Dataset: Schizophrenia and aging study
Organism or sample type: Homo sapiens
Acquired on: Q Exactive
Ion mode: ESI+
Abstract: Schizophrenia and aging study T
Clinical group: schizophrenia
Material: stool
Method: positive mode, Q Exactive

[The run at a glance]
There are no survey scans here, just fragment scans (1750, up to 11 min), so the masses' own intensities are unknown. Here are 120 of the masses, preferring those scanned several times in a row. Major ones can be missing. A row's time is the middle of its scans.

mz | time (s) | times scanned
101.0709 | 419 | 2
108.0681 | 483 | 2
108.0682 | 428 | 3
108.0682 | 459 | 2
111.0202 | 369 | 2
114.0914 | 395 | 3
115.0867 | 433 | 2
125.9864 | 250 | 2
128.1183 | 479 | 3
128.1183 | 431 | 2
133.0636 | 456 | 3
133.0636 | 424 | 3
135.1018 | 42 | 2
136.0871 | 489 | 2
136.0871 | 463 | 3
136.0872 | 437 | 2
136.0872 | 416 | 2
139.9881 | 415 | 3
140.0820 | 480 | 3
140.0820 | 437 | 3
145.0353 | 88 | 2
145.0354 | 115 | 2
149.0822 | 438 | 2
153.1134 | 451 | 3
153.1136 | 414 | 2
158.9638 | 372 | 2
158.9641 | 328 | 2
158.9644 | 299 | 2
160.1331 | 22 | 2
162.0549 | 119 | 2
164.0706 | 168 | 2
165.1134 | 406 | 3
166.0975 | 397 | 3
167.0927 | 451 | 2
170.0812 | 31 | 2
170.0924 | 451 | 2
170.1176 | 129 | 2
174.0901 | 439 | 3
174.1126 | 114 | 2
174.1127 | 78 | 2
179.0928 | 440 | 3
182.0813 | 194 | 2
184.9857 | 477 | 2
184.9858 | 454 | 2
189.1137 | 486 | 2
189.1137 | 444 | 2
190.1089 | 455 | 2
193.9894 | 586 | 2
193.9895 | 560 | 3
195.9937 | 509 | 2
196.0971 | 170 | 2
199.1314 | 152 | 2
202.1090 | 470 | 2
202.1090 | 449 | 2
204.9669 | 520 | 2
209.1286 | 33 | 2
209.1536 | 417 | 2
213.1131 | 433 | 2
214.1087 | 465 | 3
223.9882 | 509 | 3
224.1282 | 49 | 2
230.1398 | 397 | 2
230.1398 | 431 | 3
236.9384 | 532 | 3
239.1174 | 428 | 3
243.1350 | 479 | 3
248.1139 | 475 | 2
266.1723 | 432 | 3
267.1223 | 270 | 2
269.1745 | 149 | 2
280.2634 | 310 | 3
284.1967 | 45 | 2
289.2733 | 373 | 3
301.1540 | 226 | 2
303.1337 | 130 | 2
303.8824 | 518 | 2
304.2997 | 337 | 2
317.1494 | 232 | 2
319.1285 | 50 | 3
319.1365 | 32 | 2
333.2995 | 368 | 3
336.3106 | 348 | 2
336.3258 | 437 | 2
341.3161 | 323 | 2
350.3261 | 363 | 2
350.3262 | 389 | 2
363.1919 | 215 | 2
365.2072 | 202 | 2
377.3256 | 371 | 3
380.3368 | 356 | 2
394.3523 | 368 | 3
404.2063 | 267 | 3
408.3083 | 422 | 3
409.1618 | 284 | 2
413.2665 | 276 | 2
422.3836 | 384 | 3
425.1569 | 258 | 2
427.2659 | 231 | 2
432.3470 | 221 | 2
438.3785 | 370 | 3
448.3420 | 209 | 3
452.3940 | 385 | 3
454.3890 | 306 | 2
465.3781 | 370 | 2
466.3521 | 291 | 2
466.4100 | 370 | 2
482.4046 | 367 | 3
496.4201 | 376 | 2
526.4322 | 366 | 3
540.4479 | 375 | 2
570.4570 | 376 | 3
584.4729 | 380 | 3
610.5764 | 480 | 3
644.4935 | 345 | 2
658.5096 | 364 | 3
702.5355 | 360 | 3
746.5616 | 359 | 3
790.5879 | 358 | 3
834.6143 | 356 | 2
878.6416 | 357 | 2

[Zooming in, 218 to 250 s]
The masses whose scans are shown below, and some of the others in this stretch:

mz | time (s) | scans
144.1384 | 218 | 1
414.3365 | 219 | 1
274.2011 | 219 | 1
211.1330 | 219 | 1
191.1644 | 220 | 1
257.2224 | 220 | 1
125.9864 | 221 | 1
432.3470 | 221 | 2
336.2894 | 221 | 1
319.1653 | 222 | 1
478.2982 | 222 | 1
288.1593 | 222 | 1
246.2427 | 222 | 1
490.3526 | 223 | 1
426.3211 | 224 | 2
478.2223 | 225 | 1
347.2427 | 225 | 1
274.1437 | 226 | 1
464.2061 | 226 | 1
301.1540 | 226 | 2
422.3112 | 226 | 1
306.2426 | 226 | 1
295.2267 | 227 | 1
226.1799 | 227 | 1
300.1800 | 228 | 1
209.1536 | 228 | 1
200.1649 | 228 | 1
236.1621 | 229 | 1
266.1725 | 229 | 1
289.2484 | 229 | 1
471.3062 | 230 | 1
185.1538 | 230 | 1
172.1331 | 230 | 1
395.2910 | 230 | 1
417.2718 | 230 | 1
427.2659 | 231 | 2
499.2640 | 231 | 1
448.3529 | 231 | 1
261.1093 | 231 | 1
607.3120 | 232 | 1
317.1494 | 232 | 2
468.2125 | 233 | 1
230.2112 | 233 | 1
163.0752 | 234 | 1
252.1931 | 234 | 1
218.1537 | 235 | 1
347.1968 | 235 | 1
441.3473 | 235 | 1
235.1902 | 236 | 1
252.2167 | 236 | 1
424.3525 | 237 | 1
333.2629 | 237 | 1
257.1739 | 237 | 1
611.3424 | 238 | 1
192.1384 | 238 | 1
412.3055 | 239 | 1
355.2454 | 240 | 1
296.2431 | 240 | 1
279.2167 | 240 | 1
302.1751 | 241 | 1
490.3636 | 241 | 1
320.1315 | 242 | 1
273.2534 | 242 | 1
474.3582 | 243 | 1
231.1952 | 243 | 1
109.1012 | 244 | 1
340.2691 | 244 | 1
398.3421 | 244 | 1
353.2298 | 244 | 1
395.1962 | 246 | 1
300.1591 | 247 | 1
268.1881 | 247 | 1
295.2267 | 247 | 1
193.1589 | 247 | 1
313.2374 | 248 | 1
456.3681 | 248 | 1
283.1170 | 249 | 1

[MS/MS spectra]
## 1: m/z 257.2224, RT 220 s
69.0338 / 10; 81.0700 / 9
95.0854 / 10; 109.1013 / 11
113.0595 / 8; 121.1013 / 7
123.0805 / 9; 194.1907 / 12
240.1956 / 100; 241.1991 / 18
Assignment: The ion is C14H29N2O2+. Confidence 0.97.
Candidates, with the chance of each:
  tetradecanediamide, NC(=O)CCCCCCCCCCCCC(N)=O as [M+H]+, p=23%
  13-cyanotridecanoic acid, N#CCCCCCCCCCCCCC(=O)O as [M+NH4]+, p=5%
  something else, p=72%
Peaks:
  69.0338: C4H5O+
  81.0700: C6H9+
  95.0854: C7H11+
  109.1013: C8H13+
  113.0595: C6H9O2+
  121.1013: C9H13+
  123.0805: C8H11O+
  194.1907: C13H24N+ (loss of CH5NO2)
  240.1956: C14H26NO2+ (loss of NH3)

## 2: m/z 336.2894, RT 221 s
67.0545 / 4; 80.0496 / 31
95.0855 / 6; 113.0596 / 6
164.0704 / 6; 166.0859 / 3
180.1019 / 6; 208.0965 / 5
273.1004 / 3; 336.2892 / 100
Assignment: Tentative composition C21H38NO2+. Confidence 0.82.
Candidates for C21H38NO2 [M]+, with the chance of each:
  OCC(O)CCCCCCCCCCCCCC[n+]1ccccc1 (in silico), p=19%
  something else, p=81%
Peaks:
  67.0545: C5H7+
  80.0496: C5H6N+
  95.0855: C7H11+
  113.0596: C6H9O2+
  166.0859: C9H12NO2+
  180.1019: C10H14NO2+
  336.2892: C21H38NO2+ (precursor)

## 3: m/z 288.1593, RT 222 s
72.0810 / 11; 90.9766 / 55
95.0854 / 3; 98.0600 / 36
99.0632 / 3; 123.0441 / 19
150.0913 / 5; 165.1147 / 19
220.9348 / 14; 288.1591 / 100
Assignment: Ion C17H22NO3+, likely [M+H]+ of C17H21NO3; structure open. Confidence 0.81.
Candidates for C17H21NO3 [M+H]+, with the chance of each:
  O=C(C=CC=CCCc1ccc(O)c(O)c1)N1CCCC1 (in silico), p=22%
  something else, p=78%
Peaks:
  72.0810: C4H10N+
  95.0854: C7H11+
  98.0600: C5H8NO+
  123.0441: C7H7O2+
  150.0913: C9H12NO+
  165.1147: C10H15NO+•
  288.1591: C17H22NO3+ (precursor)

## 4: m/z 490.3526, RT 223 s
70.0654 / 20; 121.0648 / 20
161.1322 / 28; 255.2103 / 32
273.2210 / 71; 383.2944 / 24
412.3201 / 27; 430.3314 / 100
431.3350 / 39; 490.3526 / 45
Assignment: Ion C29H48NO5+, likely [M+H]+ of C29H47NO5; structure open. Confidence 0.90. Likely class: Steroids and steroid derivatives.
Candidates for C29H47NO5 [M+H]+, with the chance of each:
  CC(=O)OC1CC(CO)CNC12OC1CC3C4CCC5CC(O)CCC5(C)C4CCC3(C)C1C2C (in silico), p=15%
  CC(=O)OC1CCC2(C)C(CCC3C2CCC2(C)C3CC3OC4(NCC(CO)CC4O)C(C)C32)C1 (in silico), p=3%
  something else, p=82%
Peaks:
  70.0654: C4H8N+
  121.0648: C8H9O+
  161.1322: C12H17+
  255.2103: C19H27+
  273.2210: C19H29O+
  383.2944: C26H39O2+
  412.3201: C27H42NO2+ (loss of C2H6O3)
  430.3314: C27H44NO3+ (loss of C2H4O2)
  490.3526: C29H48NO5+ (precursor)

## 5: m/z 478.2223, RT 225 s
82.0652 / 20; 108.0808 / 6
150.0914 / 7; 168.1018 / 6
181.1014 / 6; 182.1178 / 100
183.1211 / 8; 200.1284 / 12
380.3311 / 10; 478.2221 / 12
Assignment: Ion C28H32NO6+, likely [M+H]+ of C28H31NO6; structure open. Confidence 0.95. Likely class: Tropane alkaloids.
Candidates for C28H31NO6 [M+H]+, with the chance of each:
  COC(=O)C1C(OC(=O)C2C(C(=O)O)C(c3ccccc3)C2c2ccccc2)CC2CCC1N2C (in silico), p=11%
  COC(=O)C1C(OC(=O)C2C(c3ccccc3)C(C(=O)O)C2c2ccccc2)CC2CCC1N2C (in silico), p=8%
  something else, p=81%
Peaks:
  82.0652: C5H8N+
  108.0808: C7H10N+
  150.0914: C9H12NO+
  168.1018: C9H14NO2+
  181.1014: C14H13+
  182.1178: C10H16NO2+
  200.1284: C10H18NO3+
  478.2221: C28H32NO6+ (precursor)

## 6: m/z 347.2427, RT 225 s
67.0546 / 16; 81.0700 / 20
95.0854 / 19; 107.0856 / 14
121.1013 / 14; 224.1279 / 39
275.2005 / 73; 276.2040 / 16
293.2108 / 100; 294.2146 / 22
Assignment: Ion C18H35O6+, likely [M+H]+ of C18H34O6; structure open. Confidence 0.98. Likely class: Fatty Acyls.
Peaks:
  67.0546: C5H7+
  81.0700: C6H9+
  95.0854: C7H11+
  107.0856: C8H11+
  121.1013: C9H13+
  275.2005: C18H27O2+
  293.2108: C18H29O3+ (loss of 3 H2O)

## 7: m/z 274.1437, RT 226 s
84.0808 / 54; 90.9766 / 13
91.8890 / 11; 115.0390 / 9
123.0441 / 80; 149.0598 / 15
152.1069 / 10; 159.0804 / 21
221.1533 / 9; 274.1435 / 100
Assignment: The ion is C16H20NO3+. Confidence 0.98.
Candidates for C16H19NO3 [M+H]+, with the chance of each:
  O=C(C=CCCc1ccc(O)c(O)c1)N1C=CCCC1 (in silico), p=12%
  something else, p=88%
Peaks:
  84.0808: C5H10N+
  115.0390: C5H7O3+
  123.0441: C7H7O2+
  149.0598: C9H9O2+
  152.1069: C9H14NO+
  159.0804: C11H11O+
  274.1435: C16H20NO3+ (precursor)

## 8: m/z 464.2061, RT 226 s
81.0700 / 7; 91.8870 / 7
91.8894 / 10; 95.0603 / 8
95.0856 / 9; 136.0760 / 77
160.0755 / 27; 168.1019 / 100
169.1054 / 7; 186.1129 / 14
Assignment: Ranked ion formulas (unconfirmed): C27H30NO6+, score 0.54; C19H34N3O8S+, score 0.45. If right, neutral C27H29NO6, [M+H]+. Under C27H30NO6+: assigned ions: 186.1129 C9H16NO3+, 168.1019 C9H14NO2+, 160.0755 C10H10NO+, 136.0760 C8H10NO+, 95.0856 C7H11+, 81.0700 C6H9+.

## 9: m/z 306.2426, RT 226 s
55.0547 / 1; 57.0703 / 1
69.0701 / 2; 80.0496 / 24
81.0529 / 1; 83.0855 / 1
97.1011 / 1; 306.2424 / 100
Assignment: The ion is C19H32NO2+. Confidence 1.00.
Peaks:
  69.0701: C5H9+
  80.0496: C5H6N+
  83.0855: C6H11+
  306.2424: C19H32NO2+ (precursor)

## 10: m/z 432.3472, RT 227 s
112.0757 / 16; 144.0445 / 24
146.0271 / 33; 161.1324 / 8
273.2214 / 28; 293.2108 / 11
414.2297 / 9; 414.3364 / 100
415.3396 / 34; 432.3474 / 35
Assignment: Ion C27H46NO3+, likely [M+H]+ of C27H45NO3; structure open. Confidence 0.94. Likely class: Steroids and steroid derivatives.
Peaks:
  112.0757: C6H10NO+
  144.0445: C9H6NO+
  161.1324: C12H17+
  273.2214: C19H29O+
  293.2108: C18H29O3+
  414.3364: C27H44NO2+ (loss of H2O)
  432.3474: C27H46NO3+ (precursor)

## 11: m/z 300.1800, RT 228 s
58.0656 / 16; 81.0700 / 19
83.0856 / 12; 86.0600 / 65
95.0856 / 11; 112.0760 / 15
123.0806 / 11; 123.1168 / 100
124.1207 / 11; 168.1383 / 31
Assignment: The ion is C15H26NO5+. Confidence 1.00.
Peaks:
  58.0656: C3H8N+
  81.0700: C6H9+
  83.0856: C6H11+
  86.0600: C4H8NO+
  95.0856: C7H11+
  112.0760: C6H10NO+
  123.0806: C8H11O+
  123.1168: C9H15+
  168.1383: C10H18NO+

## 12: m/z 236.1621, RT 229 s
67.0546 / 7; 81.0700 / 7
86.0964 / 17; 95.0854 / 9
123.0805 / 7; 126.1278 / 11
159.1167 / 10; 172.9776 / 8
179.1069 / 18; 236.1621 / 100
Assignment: The ion is C12H23NNaO2+. This ion alone may not settle the call. Confidence 0.96.
Peaks:
  67.0546: C5H7+
  81.0700: C6H9+
  86.0964: C5H12N+
  95.0854: C7H11+
  123.0805: C8H11O+
  126.1278: C8H16N+
  159.1167: C12H15+
  236.1621: C12H23NNaO2+ (precursor)

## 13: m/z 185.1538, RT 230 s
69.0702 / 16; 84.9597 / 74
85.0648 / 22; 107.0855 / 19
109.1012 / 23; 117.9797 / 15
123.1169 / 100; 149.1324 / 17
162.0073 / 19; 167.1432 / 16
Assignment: Ion C11H21O2+, likely [M+H]+ of C11H20O2; structure open. Confidence 0.91.
Peaks:
  69.0702: C5H9+
  85.0648: C5H9O+
  107.0855: C8H11+
  109.1012: C8H13+ (loss of C3H8O2)
  123.1169: C9H15+ (loss of C2H6O2)
  149.1324: C11H17+ (loss of 2 H2O)
  167.1432: C11H19O+ (loss of H2O)

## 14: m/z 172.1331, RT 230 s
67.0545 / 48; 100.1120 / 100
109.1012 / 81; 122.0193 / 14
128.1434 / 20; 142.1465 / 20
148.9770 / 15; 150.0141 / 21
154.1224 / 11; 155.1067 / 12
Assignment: The ion is C9H18NO2+. Confidence 1.00.
Peaks:
  67.0545: C5H7+
  109.1012: C8H13+ (loss of CH5NO2)
  154.1224: C9H16NO+ (loss of H2O)
  155.1067: C9H15O2+ (loss of NH3)

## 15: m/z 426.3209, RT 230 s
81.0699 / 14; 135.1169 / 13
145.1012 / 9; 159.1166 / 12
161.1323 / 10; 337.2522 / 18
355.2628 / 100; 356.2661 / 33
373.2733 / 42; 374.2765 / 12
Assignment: [M+NH4]+ of cholic acid (C24H40O5); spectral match. CC(CCC(=O)O)C1CCC2C3C(O)CC4CC(O)CCC4(C)C3CC(O)C12C. (Lipids and lipid-like molecules / Steroids and steroid derivatives).
Peaks:
  81.0699: C6H9+
  135.1169: C10H15+
  145.1012: C11H13+
  159.1166: C12H15+
  161.1323: C12H17+
  337.2522: C24H33O+
  355.2628: C24H35O2+
  373.2733: C24H37O3+ (loss of 2 H2O + NH3)

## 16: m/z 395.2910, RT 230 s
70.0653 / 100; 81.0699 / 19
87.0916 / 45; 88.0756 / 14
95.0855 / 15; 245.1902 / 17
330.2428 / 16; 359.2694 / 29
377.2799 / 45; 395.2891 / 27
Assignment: Ion C22H39N2O4+, likely [M+H]+ of C22H38N2O4; structure open. Confidence 0.81.
Peaks:
  70.0653: C4H8N+
  81.0699: C6H9+
  87.0916: C4H11N2+
  88.0756: C4H10NO+
  95.0855: C7H11+
  245.1902: C17H25O+
  330.2428: C21H32NO2+
  359.2694: C22H35N2O2+ (loss of 2 H2O)
  377.2799: C22H37N2O3+ (loss of H2O)
  395.2891: C22H39N2O4+ (precursor)

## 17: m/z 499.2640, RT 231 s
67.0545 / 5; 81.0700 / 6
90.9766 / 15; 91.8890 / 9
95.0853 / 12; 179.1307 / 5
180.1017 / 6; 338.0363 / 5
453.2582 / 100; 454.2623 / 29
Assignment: Neutral losses: CH2O2 to 453.2582. By mass alone: 95.0853 C7H11+, 81.0700 C6H9+, 67.0545 C5H7+.

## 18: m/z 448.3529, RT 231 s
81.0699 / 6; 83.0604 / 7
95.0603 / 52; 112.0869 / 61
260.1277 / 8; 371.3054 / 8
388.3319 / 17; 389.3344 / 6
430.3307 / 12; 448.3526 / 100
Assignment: The ion is C26H46N3O3+. Confidence 0.94.
Peaks:
  81.0699: C6H9+
  83.0604: C4H7N2+
  95.0603: C5H7N2+
  112.0869: C5H10N3+
  371.3054: C24H39N2O+ (loss of C2H7NO2)
  388.3319: C24H42N3O+ (loss of C2H4O2)
  448.3526: C26H46N3O3+ (precursor)

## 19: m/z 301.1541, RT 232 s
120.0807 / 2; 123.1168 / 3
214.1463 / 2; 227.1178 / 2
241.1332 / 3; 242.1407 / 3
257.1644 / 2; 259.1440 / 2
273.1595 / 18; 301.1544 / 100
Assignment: The ion is C17H21N2O3+. May be an in-source fragment. Confidence 0.94.
Peaks:
  120.0807: C8H10N+
  123.1168: C9H15+
  214.1463: C14H18N2+•
  227.1178: C14H15N2O+ (loss of C3H6O2)
  241.1332: C15H17N2O+ (loss of C2H4O2)
  242.1407: C15H18N2O+•
  257.1644: C16H21N2O+ (loss of CO2)
  259.1440: C15H19N2O2+ (loss of C2H2O)
  273.1595: C16H21N2O2+ (loss of CO)
  301.1544: C17H21N2O3+ (precursor)

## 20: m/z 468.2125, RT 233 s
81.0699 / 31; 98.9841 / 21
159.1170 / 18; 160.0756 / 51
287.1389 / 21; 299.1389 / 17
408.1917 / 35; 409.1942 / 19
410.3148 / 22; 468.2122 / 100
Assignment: Tentative composition C25H30N3O6+. Confidence 0.80.
Peaks:
  81.0699: C6H9+
  159.1170: C12H15+
  160.0756: C10H10NO+
  287.1389: C16H19N2O3+
  299.1389: C17H19N2O3+
  408.1917: C23H26N3O4+ (loss of C2H4O2)
  468.2122: C25H30N3O6+ (precursor)

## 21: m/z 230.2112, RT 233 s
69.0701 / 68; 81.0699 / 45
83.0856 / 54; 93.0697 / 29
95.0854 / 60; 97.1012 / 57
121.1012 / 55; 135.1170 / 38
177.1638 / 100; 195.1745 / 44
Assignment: The ion is C13H28NO2+. Confidence 0.99. Likely class: Fatty Acyls.
Peaks:
  69.0701: C5H9+
  81.0699: C6H9+
  83.0856: C6H11+
  93.0697: C7H9+
  95.0854: C7H11+
  97.1012: C7H13+
  121.1012: C9H13+
  135.1170: C10H15+
  177.1638: C13H21+ (loss of 2 H2O + NH3)
  195.1745: C13H23O+ (loss of H2O + NH3)

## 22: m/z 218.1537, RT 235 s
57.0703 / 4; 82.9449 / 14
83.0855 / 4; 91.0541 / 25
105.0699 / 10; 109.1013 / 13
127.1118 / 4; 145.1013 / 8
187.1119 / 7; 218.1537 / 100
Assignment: Ion C14H20NO+, likely [M+H]+ of C14H19NO; structure open. Confidence 0.72.
Peaks:
  57.0703: C4H9+
  83.0855: C6H11+
  91.0541: C7H7+
  105.0699: C8H9+
  109.1013: C8H13+
  127.1118: C8H15O+ (loss of C6H5N)
  145.1013: C11H13+ (loss of C3H7NO)
  187.1119: C13H15O+ (loss of CH5N)
  218.1537: C14H20NO+ (precursor)

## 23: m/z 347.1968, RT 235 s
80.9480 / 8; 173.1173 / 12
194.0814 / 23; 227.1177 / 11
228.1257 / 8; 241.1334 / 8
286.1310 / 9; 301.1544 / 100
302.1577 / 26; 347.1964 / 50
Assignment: Neutral losses: C2H6O to 301.1544. By mass alone: 173.1173 C9H17O3+. Ranked ion formulas (unconfirmed): C19H27N2O4+, score 0.22.

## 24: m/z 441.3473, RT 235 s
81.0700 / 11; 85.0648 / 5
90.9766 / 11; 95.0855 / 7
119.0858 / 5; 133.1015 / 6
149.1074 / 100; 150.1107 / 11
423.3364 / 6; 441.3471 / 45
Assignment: Ion C28H45N2O2+, likely [M+H]+ of C28H44N2O2; structure open. Confidence 0.79. Likely class: Steroids and steroid derivatives.
Candidates for C28H44N2O2 [M+H]+, with the chance of each:
  Cc1cnc(CCC(C)(O)C2CCC3C4CCC5CC(O)CCC5(C)C4CCC32C)cn1, p=29%
  Cc1cnc(CCC(C)C2CCC3C4C(O)CC5CC(O)CCC5(C)C4CCC23C)cn1 (in silico), p=3%
  something else, p=68%
Peaks:
  81.0700: C6H9+
  85.0648: C5H9O+
  95.0855: C7H11+
  119.0858: C9H11+
  133.1015: C10H13+
  149.1074: C9H13N2+
  423.3364: C28H43N2O+ (loss of H2O)
  441.3471: C28H45N2O2+ (precursor)

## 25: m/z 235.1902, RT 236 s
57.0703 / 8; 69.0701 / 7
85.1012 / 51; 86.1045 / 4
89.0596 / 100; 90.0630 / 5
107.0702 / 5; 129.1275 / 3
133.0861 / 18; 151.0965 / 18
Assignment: The ion is C12H27O4+. Confidence 1.00. Likely class: Organooxygen compounds.
Peaks:
  57.0703: C4H9+
  69.0701: C5H9+
  85.1012: C6H13+
  89.0596: C4H9O2+
  107.0702: C4H11O3+
  133.0861: C6H13O3+
  151.0965: C6H15O4+ (loss of C6H12)

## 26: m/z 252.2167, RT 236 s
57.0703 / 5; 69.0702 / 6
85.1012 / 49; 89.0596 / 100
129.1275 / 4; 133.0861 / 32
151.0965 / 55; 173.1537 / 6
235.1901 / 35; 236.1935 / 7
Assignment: Ion C12H30NO4+, likely [M+NH4]+ of C12H26O4; structure open. Confidence 0.98. Likely class: Organooxygen compounds.
Candidates for C12H26O4 [M+NH4]+, with the chance of each:
  2-[2-(2-hexoxyethoxy)ethoxy]ethanol, CCCCCCOCCOCCOCCO, p=43%
  2-[2-[2-(4-methylpentoxy)ethoxy]ethoxy]ethanol, CC(C)CCCOCCOCCOCCO, p=16%
  something else, p=41%
Peaks:
  57.0703: C4H9+
  69.0702: C5H9+
  85.1012: C6H13+
  89.0596: C4H9O2+
  129.1275: C8H17O+
  133.0861: C6H13O3+
  151.0965: C6H15O4+
  173.1537: C10H21O2+
  235.1901: C12H27O4+ (loss of NH3)

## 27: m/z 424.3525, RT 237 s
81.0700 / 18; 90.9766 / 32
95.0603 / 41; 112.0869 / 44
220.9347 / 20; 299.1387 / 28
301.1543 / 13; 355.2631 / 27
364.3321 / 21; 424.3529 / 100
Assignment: Neutral losses: C2H4O2 to 364.3321. By mass alone: 112.0869 C5H10N3+, 95.0603 C5H7N2+, 81.0700 C6H9+.

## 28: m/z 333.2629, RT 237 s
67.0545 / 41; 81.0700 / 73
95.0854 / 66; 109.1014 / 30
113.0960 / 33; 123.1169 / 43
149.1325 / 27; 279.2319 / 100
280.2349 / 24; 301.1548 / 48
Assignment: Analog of FA 18:1;O2; mass difference +18.0106, +H2O. That gives C18H37O5+. The scaffold is a hypothesis.
Peaks:
  67.0545: C5H7+
  81.0700: C6H9+
  95.0854: C7H11+
  109.1014: C8H13+
  113.0960: C7H13O+
  123.1169: C9H15+
  149.1325: C11H17+
  279.2319: C18H31O2+ (loss of 3 H2O)

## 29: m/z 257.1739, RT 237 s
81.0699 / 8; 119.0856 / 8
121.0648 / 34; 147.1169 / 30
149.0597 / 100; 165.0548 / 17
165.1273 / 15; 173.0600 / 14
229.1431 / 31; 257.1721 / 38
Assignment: Tentative composition C14H25O4+. This scan alone may not settle the call.

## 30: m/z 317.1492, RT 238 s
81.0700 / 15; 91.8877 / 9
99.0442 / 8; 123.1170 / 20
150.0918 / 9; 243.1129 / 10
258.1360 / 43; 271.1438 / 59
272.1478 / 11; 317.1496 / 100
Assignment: Ion C17H21N2O4+, likely [M+H]+ of C17H20N2O4; structure open. Confidence 0.81.
Peaks:
  81.0700: C6H9+
  99.0442: C5H7O2+
  123.1170: C9H15+
  150.0918: C9H12NO+
  243.1129: C14H15N2O2+ (loss of C3H6O2)
  258.1360: C15H18N2O2+•
  271.1438: C16H19N2O2+ (loss of CH2O2)
  317.1496: C17H21N2O4+ (precursor)

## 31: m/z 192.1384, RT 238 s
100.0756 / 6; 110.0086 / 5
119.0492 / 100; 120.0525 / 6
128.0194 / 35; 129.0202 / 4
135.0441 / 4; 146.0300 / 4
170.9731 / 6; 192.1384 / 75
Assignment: The ion is C12H18NO+. Confidence 1.00. Likely class: Benzene and substituted derivatives.
Peaks:
  100.0756: C5H10NO+ (loss of C7H8)
  119.0492: C8H7O+ (loss of C4H11N)
  192.1384: C12H18NO+ (precursor)

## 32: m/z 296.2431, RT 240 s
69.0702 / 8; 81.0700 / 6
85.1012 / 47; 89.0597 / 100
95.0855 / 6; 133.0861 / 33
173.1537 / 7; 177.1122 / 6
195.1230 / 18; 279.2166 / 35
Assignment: Ion C14H34NO5+, likely [M+NH4]+ of C14H30O5; structure open. Confidence 0.97. Likely class: Organooxygen compounds.
Candidates for C14H30O5 [M+NH4]+, with the chance of each:
  2-[2-[2-[2-(4-methylpentoxy)ethoxy]ethoxy]ethoxy]ethanol, CC(C)CCCOCCOCCOCCOCCO, p=12%
  2-[2-[2-[2-(3-methylpentoxy)ethoxy]ethoxy]ethoxy]ethanol, CCC(C)CCOCCOCCOCCOCCO, p=5%
  2-[2-[2-(2-hexoxyethoxy)ethoxy]ethoxy]ethanol, CCCCCCOCCOCCOCCOCCO (in silico), p=4%
  something else, p=79%
Peaks:
  69.0702: C5H9+
  81.0700: C6H9+
  85.1012: C6H13+
  89.0597: C4H9O2+
  95.0855: C7H11+
  133.0861: C6H13O3+
  195.1230: C8H19O5+
  279.2166: C14H31O5+ (loss of NH3)

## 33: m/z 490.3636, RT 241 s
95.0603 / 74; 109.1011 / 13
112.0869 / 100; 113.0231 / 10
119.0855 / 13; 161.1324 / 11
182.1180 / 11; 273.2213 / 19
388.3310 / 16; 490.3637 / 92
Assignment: By mass alone: 161.1324 C12H17+, 119.0855 C9H11+, 113.0231 C5H5O3+, 112.0869 C5H10N3+, 109.1011 C8H13+, 95.0603 C5H7N2+. Ranked ion formulas (unconfirmed): C28H48N3O4+, score 0.43.

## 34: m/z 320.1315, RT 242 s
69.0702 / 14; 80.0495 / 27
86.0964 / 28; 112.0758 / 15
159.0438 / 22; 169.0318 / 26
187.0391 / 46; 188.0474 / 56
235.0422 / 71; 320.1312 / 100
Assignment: Ion C17H22NO3S+, likely [M+H]+ of C17H21NO3S; structure open. Confidence 0.96.
Peaks:
  69.0702: C5H9+
  80.0495: C5H6N+
  86.0964: C5H12N+
  112.0758: C6H10NO+
  159.0438: C10H7O2+
  169.0318: C8H9O2S+
  187.0391: C11H7O3+
  188.0474: C11H8O3+•
  235.0422: C12H11O3S+ (loss of C5H11N)
  320.1312: C17H22NO3S+ (precursor)

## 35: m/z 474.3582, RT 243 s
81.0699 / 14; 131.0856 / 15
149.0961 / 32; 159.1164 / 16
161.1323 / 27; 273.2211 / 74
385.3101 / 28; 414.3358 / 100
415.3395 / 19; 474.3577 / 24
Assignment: The ion is C29H48NO4+. Confidence 1.00. Likely class: Steroids and steroid derivatives.
Peaks:
  81.0699: C6H9+
  131.0856: C10H11+
  149.0961: C10H13O+
  159.1164: C12H15+
  161.1323: C12H17+
  273.2211: C19H29O+
  385.3101: C26H41O2+ (loss of C3H7NO2)
  414.3358: C27H44NO2+ (loss of C2H4O2)
  474.3577: C29H48NO4+ (precursor)

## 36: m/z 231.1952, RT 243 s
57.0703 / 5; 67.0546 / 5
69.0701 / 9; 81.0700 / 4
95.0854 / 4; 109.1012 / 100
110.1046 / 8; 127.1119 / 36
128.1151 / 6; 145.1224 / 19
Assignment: Ion C13H27O3+, likely [M+H]+ of C13H26O3; structure open. Confidence 0.97. Likely class: Fatty Acyls.
Peaks:
  57.0703: C4H9+
  67.0546: C5H7+
  69.0701: C5H9+
  81.0700: C6H9+
  109.1012: C8H13+
  127.1119: C8H15O+
  145.1224: C8H17O2+ (loss of C5H10O)

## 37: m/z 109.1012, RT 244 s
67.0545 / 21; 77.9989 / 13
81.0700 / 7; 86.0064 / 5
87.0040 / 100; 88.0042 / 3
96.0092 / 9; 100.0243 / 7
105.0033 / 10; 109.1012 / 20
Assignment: The ion is C8H13+. This scan alone may not settle the call. Much of the strong signal is not assigned to this ion.

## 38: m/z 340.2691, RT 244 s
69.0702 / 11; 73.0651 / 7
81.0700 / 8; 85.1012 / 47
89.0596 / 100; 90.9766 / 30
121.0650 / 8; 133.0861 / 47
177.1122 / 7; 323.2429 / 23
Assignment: Ion C16H38NO6+, likely [M+NH4]+ of C16H34O6; structure open. Confidence 0.95. Likely class: Organooxygen compounds.
Peaks:
  69.0702: C5H9+
  73.0651: C4H9O+
  81.0700: C6H9+
  85.1012: C6H13+
  89.0596: C4H9O2+
  121.0650: C8H9O+
  133.0861: C6H13O3+
  177.1122: C8H17O4+
  323.2429: C16H35O6+ (loss of NH3)

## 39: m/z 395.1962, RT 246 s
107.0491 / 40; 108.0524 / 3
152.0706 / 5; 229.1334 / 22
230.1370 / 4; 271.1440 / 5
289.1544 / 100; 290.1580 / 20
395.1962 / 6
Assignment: Ion C23H27N2O4+, likely [M+H]+ of C23H26N2O4; structure open. Confidence 0.98.
Peaks:
  107.0491: C7H7O+
  152.0706: C8H10NO2+
  229.1334: C14H17N2O+
  271.1440: C16H19N2O2+
  289.1544: C16H21N2O3+
  395.1962: C23H27N2O4+ (precursor)

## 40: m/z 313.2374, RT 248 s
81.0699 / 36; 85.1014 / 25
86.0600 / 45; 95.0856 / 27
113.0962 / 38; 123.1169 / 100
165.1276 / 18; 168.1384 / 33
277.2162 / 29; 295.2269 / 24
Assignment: The ion is C18H33O4+. Confidence 0.97.
Candidates for C18H32O4 [M+H]+, with the chance of each:
  10,12-dioxooctadecanoic acid, CCCCCCC(=O)CC(=O)CCCCCCCCC(=O)O, p=25%
  something else, p=75%
Peaks:
  81.0699: C6H9+
  85.1014: C6H13+
  95.0856: C7H11+
  113.0962: C7H13O+
  123.1169: C9H15+
  165.1276: C11H17O+
  277.2162: C18H29O2+ (loss of 2 H2O)
  295.2269: C18H31O3+ (loss of H2O)

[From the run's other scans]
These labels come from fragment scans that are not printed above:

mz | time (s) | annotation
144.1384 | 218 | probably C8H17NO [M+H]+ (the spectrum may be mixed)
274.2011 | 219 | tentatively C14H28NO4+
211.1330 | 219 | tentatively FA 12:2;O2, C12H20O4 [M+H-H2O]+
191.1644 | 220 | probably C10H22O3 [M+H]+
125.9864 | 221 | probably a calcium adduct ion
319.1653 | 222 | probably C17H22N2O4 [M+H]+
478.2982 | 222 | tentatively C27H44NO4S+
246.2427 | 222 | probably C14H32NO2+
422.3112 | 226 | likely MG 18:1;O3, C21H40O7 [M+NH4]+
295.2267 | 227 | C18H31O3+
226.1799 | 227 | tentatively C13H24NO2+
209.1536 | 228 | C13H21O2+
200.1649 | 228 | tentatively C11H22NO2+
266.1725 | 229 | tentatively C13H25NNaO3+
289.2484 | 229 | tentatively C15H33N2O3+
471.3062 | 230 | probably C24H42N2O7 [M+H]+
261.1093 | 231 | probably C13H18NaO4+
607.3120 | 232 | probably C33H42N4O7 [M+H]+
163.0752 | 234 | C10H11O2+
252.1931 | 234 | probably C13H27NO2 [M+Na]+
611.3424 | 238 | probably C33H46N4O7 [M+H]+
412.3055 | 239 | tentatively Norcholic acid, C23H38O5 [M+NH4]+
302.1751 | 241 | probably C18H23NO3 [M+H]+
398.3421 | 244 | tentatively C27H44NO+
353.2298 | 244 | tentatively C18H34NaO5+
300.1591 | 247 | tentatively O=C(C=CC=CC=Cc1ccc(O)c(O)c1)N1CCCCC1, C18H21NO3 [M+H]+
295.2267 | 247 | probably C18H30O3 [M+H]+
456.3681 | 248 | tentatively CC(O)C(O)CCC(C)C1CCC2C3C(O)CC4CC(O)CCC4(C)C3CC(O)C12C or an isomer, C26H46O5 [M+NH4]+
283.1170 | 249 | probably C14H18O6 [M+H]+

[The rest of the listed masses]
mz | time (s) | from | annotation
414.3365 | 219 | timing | probably [M+H-H2O]+ of the molecule that gives 432.3470 (C27H45NO3)
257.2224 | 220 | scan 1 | C14H29N2O2+
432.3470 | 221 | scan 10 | probably C27H45NO3 [M+H]+
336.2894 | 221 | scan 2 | tentatively C21H38NO2+
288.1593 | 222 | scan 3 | probably C17H21NO3 [M+H]+
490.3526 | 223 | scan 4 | probably C29H47NO5 [M+H]+
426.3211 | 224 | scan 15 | putatively cholic acid, C24H40O5 [M+NH4]+
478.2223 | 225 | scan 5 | probably C28H31NO6 [M+H]+
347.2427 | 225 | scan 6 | probably C18H34O6 [M+H]+
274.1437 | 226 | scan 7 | C16H20NO3+
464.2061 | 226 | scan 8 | unknown
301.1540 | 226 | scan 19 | C17H21N2O3+
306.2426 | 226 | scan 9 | C19H32NO2+
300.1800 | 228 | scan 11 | C15H26NO5+
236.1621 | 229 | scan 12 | probably C12H23NNaO2+
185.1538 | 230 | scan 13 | probably C11H20O2 [M+H]+
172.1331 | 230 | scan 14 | C9H18NO2+
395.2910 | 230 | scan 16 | probably C22H38N2O4 [M+H]+
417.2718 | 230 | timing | probably [M+Na]+ of the molecule that gives 395.2910 (C22H38N2O4)
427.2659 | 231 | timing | probably [M+Na]+ of the molecule that gives 422.3112 (likely MG 18:1;O3)
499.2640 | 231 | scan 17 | unknown
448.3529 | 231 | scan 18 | C26H46N3O3+
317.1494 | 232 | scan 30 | probably C17H20N2O4 [M+H]+
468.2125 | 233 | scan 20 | tentatively C25H30N3O6+
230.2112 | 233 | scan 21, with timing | probably [M+H]+ of the molecule that gives 252.1931 (C13H27NO2)
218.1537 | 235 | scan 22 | probably C14H19NO [M+H]+
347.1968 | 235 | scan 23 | unknown
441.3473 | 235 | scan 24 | probably C28H44N2O2 [M+H]+
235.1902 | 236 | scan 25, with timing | probably [M+H]+ of the molecule that gives 252.2167 (C12H26O4)
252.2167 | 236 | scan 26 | probably C12H26O4 [M+NH4]+
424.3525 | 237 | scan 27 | unknown
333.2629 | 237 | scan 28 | C18H37O5+
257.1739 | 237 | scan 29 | tentatively C14H25O4+
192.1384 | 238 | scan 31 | C12H18NO+
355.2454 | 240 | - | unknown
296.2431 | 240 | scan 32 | probably C14H30O5 [M+NH4]+
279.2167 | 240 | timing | probably [M+H]+ of the molecule that gives 296.2431 (C14H30O5)
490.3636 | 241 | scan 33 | unknown
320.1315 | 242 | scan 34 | probably C17H21NO3S [M+H]+
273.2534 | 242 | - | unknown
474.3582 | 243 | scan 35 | C29H48NO4+
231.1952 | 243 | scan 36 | probably C13H26O3 [M+H]+
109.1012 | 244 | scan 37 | probably C8H13+ (the spectrum may be mixed)
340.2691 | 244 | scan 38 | probably C16H34O6 [M+NH4]+
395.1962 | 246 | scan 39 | probably C23H26N2O4 [M+H]+
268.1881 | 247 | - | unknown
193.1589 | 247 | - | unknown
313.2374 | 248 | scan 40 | C18H33O4+

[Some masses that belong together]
- At 221 s, 2 masses probably come from one molecule, C27H45NO3: 432.3470 [M+H]+ and 414.3365 [M+H-H2O]+.
- At 226 s, 2 masses probably come from one molecule, likely MG 18:1;O3 (C21H40O7): 422.3112 [M+NH4]+ and 427.2659 [M+Na]+.
- At 230 s, 2 masses probably come from one molecule, C22H38N2O4: 395.2910 [M+H]+ and 417.2718 [M+Na]+.
- At 234 s, 2 masses probably come from one molecule, C13H27NO2: 252.1931 [M+Na]+ and 230.2112 [M+H]+.
- At 236 s, 2 masses probably come from one molecule, C12H26O4: 252.2167 [M+NH4]+ and 235.1902 [M+H]+.
- At 240 s, 2 masses probably come from one molecule, C14H30O5: 296.2431 [M+NH4]+ and 279.2167 [M+H]+.